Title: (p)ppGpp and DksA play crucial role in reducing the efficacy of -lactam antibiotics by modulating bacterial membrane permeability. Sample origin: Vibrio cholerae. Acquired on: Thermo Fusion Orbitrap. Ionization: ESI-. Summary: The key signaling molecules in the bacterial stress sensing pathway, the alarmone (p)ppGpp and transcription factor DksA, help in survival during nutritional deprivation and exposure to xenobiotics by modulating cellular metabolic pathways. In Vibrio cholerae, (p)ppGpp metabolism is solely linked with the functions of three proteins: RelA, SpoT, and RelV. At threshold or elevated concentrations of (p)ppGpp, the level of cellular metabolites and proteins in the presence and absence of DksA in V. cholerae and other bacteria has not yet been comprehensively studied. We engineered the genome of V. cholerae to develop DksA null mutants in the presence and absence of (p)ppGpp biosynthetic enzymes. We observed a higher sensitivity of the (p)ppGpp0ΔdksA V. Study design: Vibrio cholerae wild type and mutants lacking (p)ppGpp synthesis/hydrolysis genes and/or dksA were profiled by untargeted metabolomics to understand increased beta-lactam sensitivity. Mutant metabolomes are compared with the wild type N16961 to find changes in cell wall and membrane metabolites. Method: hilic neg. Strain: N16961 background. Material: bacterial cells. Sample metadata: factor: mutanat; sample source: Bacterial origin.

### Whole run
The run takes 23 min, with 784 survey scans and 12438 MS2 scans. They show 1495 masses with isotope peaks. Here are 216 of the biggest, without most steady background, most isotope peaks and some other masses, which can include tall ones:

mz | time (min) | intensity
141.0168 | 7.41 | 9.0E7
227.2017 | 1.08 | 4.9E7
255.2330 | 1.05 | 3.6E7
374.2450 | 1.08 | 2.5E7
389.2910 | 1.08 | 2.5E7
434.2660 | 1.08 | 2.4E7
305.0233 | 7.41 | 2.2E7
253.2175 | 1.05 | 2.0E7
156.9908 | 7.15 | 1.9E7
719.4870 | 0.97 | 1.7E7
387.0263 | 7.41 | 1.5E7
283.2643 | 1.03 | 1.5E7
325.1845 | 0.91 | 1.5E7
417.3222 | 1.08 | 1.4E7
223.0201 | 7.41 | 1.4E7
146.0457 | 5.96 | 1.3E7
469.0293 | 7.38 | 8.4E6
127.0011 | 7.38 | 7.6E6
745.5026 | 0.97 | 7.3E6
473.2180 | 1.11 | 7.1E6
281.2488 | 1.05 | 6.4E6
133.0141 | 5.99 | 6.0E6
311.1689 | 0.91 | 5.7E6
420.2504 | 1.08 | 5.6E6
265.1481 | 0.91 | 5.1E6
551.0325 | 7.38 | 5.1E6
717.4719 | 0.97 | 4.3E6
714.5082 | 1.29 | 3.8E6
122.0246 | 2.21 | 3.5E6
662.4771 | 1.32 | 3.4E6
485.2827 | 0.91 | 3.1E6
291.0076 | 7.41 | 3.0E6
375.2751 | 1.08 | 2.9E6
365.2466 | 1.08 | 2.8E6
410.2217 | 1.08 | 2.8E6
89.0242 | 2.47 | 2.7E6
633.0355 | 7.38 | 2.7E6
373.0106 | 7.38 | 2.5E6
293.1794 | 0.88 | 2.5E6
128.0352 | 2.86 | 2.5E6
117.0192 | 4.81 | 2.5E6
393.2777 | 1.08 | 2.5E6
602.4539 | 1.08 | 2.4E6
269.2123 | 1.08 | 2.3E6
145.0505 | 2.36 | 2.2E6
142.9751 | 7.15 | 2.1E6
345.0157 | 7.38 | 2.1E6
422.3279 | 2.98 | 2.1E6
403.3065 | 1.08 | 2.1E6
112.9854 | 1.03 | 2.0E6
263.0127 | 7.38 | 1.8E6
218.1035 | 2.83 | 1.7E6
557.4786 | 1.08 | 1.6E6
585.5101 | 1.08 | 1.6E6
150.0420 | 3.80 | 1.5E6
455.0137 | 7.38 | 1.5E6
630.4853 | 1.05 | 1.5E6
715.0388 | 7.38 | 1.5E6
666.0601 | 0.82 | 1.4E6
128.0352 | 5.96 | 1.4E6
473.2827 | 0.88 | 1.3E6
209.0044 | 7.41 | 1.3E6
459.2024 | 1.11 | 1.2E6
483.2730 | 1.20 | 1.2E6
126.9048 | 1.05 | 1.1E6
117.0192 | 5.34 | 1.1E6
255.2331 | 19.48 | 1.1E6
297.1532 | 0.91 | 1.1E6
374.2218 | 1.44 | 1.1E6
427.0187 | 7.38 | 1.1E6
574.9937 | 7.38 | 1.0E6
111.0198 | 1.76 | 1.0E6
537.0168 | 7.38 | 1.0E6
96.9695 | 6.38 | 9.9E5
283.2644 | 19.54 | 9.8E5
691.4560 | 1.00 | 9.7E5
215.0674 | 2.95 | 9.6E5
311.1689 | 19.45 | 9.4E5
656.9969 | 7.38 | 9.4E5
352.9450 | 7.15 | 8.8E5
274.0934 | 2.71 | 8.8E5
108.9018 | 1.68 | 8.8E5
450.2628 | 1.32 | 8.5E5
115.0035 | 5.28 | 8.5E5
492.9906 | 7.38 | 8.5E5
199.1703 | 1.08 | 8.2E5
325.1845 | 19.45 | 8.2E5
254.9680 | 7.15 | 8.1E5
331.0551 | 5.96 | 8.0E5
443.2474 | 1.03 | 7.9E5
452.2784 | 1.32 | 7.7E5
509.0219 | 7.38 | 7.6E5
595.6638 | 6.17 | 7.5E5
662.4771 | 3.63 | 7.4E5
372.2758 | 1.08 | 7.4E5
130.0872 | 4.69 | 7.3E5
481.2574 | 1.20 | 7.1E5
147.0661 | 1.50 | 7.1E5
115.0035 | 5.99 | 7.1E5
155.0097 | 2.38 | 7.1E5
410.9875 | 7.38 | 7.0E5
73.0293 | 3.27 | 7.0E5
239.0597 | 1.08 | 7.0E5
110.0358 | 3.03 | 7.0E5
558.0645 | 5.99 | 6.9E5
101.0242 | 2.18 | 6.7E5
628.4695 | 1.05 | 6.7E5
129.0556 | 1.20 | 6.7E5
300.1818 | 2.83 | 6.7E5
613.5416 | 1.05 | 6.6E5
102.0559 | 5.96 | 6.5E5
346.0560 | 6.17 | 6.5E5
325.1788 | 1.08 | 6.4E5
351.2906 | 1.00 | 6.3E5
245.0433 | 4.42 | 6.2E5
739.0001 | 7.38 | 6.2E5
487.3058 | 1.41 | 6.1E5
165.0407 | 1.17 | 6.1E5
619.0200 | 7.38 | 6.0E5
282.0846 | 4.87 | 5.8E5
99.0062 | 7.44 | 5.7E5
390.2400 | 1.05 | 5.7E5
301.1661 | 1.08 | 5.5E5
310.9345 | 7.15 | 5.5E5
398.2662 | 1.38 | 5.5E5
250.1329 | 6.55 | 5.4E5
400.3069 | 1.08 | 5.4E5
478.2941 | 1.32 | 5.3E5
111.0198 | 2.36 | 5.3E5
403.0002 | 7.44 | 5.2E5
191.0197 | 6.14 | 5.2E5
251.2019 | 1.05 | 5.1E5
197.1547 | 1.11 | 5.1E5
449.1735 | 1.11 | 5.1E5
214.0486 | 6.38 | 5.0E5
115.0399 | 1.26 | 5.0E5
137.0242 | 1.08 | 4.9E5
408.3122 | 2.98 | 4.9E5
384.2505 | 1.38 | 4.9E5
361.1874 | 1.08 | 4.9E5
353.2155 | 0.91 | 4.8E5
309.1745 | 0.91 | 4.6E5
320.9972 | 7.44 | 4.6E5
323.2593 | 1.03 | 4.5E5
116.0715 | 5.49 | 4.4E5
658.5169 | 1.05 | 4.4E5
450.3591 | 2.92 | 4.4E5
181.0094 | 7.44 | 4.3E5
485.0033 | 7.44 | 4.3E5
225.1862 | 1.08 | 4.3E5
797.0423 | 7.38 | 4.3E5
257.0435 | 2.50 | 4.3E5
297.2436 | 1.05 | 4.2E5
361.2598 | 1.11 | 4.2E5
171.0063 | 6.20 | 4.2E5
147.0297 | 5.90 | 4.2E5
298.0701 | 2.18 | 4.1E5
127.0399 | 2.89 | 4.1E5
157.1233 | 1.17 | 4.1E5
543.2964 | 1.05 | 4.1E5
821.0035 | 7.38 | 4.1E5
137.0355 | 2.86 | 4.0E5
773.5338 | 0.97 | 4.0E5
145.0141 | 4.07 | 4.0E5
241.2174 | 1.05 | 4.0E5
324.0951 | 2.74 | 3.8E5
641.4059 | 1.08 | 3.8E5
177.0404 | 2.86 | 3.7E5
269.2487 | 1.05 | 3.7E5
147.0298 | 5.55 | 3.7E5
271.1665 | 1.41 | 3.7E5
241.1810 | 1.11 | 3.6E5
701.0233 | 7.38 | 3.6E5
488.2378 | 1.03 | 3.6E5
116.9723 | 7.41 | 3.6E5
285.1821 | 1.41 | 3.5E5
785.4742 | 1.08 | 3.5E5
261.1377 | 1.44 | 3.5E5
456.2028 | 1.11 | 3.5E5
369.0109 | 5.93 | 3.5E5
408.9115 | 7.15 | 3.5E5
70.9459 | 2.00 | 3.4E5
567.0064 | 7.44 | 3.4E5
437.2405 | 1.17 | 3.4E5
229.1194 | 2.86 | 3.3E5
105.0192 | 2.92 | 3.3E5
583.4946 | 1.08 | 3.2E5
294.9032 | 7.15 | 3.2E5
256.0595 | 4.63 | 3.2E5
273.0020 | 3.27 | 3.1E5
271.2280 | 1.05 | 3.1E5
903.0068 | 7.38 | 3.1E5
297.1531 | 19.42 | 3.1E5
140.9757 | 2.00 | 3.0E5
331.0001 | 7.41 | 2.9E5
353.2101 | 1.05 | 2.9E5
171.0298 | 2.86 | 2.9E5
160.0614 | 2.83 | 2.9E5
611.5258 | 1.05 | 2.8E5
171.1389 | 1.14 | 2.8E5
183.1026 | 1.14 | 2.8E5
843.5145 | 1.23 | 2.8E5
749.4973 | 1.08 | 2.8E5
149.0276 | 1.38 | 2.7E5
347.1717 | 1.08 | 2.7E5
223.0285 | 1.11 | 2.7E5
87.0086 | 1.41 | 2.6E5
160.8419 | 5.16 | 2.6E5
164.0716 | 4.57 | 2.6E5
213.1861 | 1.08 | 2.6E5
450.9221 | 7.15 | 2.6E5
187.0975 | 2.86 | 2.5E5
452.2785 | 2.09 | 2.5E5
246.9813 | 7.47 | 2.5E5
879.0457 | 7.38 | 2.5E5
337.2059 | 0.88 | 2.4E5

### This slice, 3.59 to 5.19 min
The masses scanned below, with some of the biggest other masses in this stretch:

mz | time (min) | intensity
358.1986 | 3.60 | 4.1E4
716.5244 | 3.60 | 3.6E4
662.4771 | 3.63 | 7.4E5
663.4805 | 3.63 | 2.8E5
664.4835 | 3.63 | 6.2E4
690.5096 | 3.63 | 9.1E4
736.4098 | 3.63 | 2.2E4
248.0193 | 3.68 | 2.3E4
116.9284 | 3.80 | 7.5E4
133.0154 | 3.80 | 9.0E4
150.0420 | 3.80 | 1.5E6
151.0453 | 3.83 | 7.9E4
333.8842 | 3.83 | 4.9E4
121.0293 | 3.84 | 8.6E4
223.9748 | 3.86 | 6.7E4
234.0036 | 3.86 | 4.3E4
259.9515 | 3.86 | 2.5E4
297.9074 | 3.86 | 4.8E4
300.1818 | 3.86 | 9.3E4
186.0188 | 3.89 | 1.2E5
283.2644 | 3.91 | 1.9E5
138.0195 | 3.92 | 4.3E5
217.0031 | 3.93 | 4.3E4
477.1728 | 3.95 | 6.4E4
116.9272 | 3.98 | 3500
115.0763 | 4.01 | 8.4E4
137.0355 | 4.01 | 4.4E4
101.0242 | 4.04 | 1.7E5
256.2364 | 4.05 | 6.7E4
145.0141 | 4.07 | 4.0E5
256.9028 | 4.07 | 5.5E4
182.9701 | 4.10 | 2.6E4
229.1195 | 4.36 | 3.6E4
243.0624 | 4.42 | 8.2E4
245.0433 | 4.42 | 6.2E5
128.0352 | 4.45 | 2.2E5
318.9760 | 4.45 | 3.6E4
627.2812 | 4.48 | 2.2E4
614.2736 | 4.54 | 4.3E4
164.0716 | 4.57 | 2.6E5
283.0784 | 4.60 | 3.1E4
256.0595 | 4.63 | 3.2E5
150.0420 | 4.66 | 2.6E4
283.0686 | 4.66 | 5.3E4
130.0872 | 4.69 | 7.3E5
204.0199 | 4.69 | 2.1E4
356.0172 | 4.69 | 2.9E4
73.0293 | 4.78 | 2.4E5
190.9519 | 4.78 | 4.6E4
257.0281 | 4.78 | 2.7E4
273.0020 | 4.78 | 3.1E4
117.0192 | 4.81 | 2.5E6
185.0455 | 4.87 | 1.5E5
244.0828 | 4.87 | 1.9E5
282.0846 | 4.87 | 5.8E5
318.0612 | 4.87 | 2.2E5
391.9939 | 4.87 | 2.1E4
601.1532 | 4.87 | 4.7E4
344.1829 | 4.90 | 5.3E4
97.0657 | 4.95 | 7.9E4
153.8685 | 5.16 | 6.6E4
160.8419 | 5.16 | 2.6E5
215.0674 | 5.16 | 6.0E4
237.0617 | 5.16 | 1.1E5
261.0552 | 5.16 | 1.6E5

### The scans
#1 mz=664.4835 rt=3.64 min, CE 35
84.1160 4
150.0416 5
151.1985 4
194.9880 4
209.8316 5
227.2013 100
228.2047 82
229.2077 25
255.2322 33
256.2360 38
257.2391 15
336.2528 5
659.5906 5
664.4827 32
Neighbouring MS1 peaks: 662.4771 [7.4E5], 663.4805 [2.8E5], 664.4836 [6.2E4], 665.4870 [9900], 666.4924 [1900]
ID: Likely the lipid PE 30:0 (C35H70NO8P, [M-H]-). The selected precursor is its M+2 isotope peak. (p = 0.89)

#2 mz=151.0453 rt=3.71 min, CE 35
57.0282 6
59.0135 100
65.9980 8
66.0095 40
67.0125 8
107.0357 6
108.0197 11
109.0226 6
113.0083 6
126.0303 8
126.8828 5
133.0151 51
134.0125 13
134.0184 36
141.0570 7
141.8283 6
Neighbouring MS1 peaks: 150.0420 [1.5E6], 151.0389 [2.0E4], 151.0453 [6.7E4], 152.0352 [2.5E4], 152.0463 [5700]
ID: Ion formula C5H4N5O-; adduct and structure open. The selected precursor is its M+1 isotope peak.

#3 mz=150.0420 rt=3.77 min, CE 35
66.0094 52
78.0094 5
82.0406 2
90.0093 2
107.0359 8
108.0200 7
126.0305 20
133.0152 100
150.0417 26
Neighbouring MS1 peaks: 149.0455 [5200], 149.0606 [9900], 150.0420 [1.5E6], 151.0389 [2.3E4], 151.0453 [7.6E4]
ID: Level 2: guanine | C5H5N5O | [M-H]- | Nc1nc2nc[nH]c2c(=O)[nH]1. Compound class: Imidazopyrimidines.
Peak assignments:
150.0417 C5H4N5O- (precursor)
108.0200 C4H2N3O- loss of CH2N2
107.0359 C4H3N4- loss of HNCO
90.0093 C4N3- loss of CH4N2O
82.0406 C3H4N3- loss of C2N2O
78.0094 C3N3- loss of C2H4N2O

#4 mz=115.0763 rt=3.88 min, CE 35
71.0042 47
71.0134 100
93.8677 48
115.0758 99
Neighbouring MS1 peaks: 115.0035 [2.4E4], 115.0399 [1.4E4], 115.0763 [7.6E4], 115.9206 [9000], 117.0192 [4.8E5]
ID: Ion formula C6H11O2-; adduct and structure open. This scan alone may not settle the call. (p = 0.98).
Peak assignments:
115.0758 C6H11O2- (precursor)
71.0134 C3H3O2- loss of C3H8

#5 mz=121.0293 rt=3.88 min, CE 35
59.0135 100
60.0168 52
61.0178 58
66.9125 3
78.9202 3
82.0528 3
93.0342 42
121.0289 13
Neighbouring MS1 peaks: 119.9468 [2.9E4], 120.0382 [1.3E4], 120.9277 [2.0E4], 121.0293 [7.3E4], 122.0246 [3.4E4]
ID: Ion C7H5O2-, likely [M-H]- of C7H6O2; structure open.

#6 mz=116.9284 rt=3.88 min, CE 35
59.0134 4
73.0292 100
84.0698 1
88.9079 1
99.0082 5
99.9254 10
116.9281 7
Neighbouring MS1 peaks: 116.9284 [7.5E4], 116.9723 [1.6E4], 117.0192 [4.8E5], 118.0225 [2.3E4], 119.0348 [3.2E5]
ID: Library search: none. Formula: undetermined. The spectrum may be mixed.

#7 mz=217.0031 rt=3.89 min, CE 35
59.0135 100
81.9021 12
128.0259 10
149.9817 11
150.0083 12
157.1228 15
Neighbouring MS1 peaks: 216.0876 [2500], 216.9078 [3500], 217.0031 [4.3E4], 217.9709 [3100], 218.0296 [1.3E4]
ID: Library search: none. Formula: undetermined.

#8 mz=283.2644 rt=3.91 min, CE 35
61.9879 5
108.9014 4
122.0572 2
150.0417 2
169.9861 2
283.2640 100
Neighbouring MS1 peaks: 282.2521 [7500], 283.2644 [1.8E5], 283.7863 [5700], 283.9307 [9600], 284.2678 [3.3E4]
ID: Best ion formula, uncertain: C18H35O2-. This scan alone may not settle the call.

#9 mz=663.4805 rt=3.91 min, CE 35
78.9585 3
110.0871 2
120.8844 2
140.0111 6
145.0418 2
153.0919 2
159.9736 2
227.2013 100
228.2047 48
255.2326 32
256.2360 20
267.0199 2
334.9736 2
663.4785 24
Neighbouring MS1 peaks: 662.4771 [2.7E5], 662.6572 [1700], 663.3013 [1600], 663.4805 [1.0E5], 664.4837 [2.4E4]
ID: Lipid PE 30:0 (C35H70NO8P, [M-H]-); chains and positions are not fixed. The selected precursor is its M+1 isotope peak. (p = 0.92)

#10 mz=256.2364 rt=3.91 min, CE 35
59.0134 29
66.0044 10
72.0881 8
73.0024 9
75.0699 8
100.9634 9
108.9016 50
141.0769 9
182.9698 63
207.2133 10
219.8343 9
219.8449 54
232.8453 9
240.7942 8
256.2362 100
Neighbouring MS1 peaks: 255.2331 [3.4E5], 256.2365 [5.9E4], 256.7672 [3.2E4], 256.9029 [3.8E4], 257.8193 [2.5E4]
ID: Ion formula C16H31O2-; adduct and structure open. The selected precursor is its M+1 isotope peak. The spectrum may be mixed.

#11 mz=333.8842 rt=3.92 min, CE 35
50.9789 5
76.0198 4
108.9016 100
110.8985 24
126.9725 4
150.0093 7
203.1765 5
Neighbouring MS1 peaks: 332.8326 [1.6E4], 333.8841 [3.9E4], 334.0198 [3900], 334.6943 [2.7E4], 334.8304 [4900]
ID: Reads as inorganic or metal-containing ion. This scan alone may not settle the call. (p = 0.78)

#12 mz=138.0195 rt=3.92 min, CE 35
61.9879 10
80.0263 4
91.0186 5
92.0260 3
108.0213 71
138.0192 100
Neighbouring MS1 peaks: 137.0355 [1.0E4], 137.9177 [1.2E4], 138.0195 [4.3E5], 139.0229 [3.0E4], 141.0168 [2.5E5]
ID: Ion formula C6H4NO3-; adduct and structure open.

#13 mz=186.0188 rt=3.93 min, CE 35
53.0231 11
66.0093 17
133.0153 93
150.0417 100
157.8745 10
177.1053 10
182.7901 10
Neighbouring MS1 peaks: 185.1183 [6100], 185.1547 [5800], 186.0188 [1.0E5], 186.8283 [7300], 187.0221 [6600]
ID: Appears at about the same time as scan 3, and together they fit one molecule, C5H5N5O, as [M-H]- there and [M+Cl]- here. Likely guanine, Nc1nc(O)c2[nH]cnc2n1 (C5H5N5O, [M+Cl]-). (p = 0.85).
Peak assignments:
150.0417 C5H4N5O- loss of HCl
Structure candidates for C5H5N5O [M+Cl]-, most likely first:
guanine, Nc1nc(O)c2[nH]cnc2n1 (0.85)
other (0.15)

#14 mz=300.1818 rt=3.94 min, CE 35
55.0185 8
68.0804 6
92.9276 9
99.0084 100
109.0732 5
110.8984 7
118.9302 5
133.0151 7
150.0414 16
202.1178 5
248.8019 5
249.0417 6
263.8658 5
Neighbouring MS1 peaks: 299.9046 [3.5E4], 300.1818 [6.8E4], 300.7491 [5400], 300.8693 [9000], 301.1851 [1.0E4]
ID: Best ion formula, uncertain: C15H26NO5-. This scan alone may not settle the call. (p = 0.82).
Peak assignments:
99.0084 C4H3O3-
55.0185 C3H3O-

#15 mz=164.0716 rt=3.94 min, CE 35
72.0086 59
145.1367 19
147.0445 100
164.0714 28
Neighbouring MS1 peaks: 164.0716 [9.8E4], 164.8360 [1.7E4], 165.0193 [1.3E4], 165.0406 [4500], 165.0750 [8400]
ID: Ion C9H10NO2-, likely [M-H]- of C9H11NO2; structure open. (p = 0.83).
Peak assignments:
164.0714 C9H10NO2- (precursor)
147.0445 C9H7O2- loss of NH3
72.0086 C2H2NO2- loss of C7H8
Structure candidates for C9H11NO2 [M-H]-, most likely first:
Phenylalanine, NC(Cc1ccccc1)C(=O)O (0.26)
other (0.74)

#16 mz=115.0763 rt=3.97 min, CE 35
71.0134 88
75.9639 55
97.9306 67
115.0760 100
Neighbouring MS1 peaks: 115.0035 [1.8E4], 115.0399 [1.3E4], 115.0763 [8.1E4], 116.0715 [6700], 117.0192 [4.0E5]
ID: Ion formula C6H11O2-; adduct and structure open. This scan alone may not settle the call.

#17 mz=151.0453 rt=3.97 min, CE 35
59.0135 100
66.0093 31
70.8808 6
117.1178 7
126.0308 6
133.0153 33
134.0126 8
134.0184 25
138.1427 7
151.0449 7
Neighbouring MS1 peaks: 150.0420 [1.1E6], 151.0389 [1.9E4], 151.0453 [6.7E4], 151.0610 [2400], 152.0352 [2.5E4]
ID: Best ion formula, uncertain: C5H4N5O-. The selected precursor is its M+1 isotope peak.

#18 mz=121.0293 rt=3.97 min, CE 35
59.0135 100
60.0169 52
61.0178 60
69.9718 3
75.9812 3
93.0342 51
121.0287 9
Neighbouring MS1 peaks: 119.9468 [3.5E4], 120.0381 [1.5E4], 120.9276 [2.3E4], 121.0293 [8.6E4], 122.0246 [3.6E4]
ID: Ion C7H5O2-, likely [M-H]- of C7H6O2; structure open.

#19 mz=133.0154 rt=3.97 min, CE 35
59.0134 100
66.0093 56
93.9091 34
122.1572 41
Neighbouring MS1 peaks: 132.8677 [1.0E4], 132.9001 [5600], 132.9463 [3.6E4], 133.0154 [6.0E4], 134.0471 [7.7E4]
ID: Appears at about the same time as scan 3, whose fragments include this mass, so it may be a piece broken off in the ion source. Without that clue: Best ion formula, uncertain: C5HN4O-. This scan alone may not settle the call.

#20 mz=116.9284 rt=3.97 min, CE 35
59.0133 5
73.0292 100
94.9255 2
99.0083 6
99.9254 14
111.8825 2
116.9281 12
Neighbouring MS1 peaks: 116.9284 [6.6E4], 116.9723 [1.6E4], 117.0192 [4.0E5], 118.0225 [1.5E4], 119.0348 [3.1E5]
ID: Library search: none. Formula: undetermined. The spectrum may be mixed.

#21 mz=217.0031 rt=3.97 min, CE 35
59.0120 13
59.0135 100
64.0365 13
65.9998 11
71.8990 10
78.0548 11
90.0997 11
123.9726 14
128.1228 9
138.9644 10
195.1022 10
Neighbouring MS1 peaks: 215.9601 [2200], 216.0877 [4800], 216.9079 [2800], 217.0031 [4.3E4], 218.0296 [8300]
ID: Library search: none. Candidate ion formulas, none certain: C4H11O6P2- 0.11.

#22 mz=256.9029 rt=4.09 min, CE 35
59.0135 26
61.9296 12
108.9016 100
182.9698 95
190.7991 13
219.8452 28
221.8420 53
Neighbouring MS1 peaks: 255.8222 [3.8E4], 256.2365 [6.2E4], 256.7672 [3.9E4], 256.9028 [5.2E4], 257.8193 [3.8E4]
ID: Reads as inorganic or metal-containing ion. (p = 0.80) The spectrum may be mixed.

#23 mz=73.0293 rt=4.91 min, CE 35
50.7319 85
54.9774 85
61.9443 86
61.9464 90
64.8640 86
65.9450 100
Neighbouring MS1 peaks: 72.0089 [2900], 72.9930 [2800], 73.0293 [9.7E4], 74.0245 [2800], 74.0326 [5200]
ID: Ion formula C3H5O2-; adduct and structure open. May be an in-source fragment. Much of the strong signal is not assigned to this ion.

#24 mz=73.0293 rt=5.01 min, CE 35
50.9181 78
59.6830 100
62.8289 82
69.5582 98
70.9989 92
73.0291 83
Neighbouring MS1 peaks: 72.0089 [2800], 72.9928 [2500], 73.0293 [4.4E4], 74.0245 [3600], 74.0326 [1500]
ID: Ion formula C3H5O2-; adduct and structure open. May be an in-source fragment. Much of the strong signal is not assigned to this ion.

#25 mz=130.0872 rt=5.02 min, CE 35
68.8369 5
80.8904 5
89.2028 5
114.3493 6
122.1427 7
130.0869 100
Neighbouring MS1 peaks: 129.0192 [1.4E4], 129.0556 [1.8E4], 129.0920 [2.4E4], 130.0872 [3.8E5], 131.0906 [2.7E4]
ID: Best ion formula, uncertain: C6H12NO2-. This scan alone may not settle the call.

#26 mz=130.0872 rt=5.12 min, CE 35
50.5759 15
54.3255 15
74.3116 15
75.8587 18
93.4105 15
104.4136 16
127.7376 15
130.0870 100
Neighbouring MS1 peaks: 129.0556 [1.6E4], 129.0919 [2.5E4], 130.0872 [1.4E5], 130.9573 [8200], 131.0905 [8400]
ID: Best ion formula, uncertain: C6H12NO2-. This scan alone may not settle the call. Much of the strong signal is not assigned to this ion.

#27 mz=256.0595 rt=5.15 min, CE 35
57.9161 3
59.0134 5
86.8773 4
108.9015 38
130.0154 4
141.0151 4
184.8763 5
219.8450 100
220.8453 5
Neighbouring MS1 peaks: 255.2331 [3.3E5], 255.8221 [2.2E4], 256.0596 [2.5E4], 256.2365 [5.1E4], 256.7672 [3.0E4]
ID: Reads as inorganic or metal-containing ion. (p = 0.80) The spectrum may be mixed.

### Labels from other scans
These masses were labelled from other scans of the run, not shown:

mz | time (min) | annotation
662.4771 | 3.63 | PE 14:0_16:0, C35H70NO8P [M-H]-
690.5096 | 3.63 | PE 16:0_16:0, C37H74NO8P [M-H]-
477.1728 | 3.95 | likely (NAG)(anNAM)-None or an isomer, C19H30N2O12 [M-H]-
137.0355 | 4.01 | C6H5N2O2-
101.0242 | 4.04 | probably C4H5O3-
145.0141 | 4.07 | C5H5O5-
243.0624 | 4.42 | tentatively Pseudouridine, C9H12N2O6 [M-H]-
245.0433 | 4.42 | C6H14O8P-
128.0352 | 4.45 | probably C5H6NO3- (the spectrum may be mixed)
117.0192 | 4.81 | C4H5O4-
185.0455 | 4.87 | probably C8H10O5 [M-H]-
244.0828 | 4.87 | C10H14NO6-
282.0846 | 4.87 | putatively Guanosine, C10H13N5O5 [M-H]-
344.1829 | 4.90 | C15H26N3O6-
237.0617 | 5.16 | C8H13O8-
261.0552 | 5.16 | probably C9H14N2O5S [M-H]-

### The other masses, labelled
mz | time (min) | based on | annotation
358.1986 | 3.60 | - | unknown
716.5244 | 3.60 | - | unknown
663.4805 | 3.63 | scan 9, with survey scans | probably an isotope peak of 662.4771
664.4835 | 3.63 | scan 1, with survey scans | probably an isotope peak of 662.4771
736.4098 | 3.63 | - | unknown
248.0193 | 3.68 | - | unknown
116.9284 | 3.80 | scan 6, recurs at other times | unknown (perhaps background, or a peak's tail)
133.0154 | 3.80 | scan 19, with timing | C5HN4O-, probably an in-source fragment of the molecule that gives 150.0420 (putatively guanine)
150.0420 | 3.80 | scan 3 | putatively guanine, C5H5N5O [M-H]-
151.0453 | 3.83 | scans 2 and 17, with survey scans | probably an isotope peak of 150.0420
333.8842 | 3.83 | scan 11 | probably an inorganic or metal-containing ion
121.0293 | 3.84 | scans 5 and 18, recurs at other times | probably C7H6O2 [M-H]- (perhaps background, or a peak's tail)
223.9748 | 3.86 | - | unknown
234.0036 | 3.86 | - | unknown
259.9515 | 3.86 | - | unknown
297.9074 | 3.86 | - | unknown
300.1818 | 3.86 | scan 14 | tentatively C15H26NO5-
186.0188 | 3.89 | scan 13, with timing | probably [M+Cl]- of the molecule that gives 150.0420 (putatively guanine)
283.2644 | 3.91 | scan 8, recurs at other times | tentatively C18H35O2- (perhaps background, or a peak's tail)
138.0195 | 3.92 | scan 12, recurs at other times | probably C6H4NO3- (perhaps background, or a peak's tail)
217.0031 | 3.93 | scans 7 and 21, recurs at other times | unknown (perhaps background, or a peak's tail)
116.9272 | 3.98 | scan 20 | unknown
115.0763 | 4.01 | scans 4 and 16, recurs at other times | probably C6H11O2- (perhaps background, or a peak's tail)
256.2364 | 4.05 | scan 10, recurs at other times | perhaps an isotope peak of C16H31O2- (perhaps background, or a peak's tail)
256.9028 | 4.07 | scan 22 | probably an inorganic or metal-containing ion
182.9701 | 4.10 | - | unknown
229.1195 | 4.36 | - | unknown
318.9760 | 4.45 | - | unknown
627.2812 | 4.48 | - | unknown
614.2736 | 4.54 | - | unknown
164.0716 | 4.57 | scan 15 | probably C9H11NO2 [M-H]-
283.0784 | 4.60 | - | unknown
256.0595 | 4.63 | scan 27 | probably an inorganic or metal-containing ion
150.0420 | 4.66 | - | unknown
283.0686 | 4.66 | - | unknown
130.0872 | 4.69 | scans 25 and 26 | tentatively C6H12NO2-
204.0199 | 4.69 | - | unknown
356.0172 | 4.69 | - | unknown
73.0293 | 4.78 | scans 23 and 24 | probably C3H5O2- (the spectrum may be mixed)
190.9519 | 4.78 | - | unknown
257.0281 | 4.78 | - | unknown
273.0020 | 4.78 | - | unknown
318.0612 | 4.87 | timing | probably [M+Cl]- of the molecule that gives 282.0846 (putatively Guanosine)
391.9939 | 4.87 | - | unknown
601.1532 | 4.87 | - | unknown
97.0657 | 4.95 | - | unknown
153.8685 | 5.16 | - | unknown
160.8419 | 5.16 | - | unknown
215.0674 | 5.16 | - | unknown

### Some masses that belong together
- At 3.80 min, 3 masses probably come from one molecule, putatively guanine (C5H5N5O): 150.0420 [M-H]-, 186.0188 [M+Cl]- and 133.0154 fragment.
- At 4.87 min, 2 masses probably come from one molecule, putatively Guanosine (C10H13N5O5): 282.0846 [M-H]- and 318.0612 [M+Cl]-.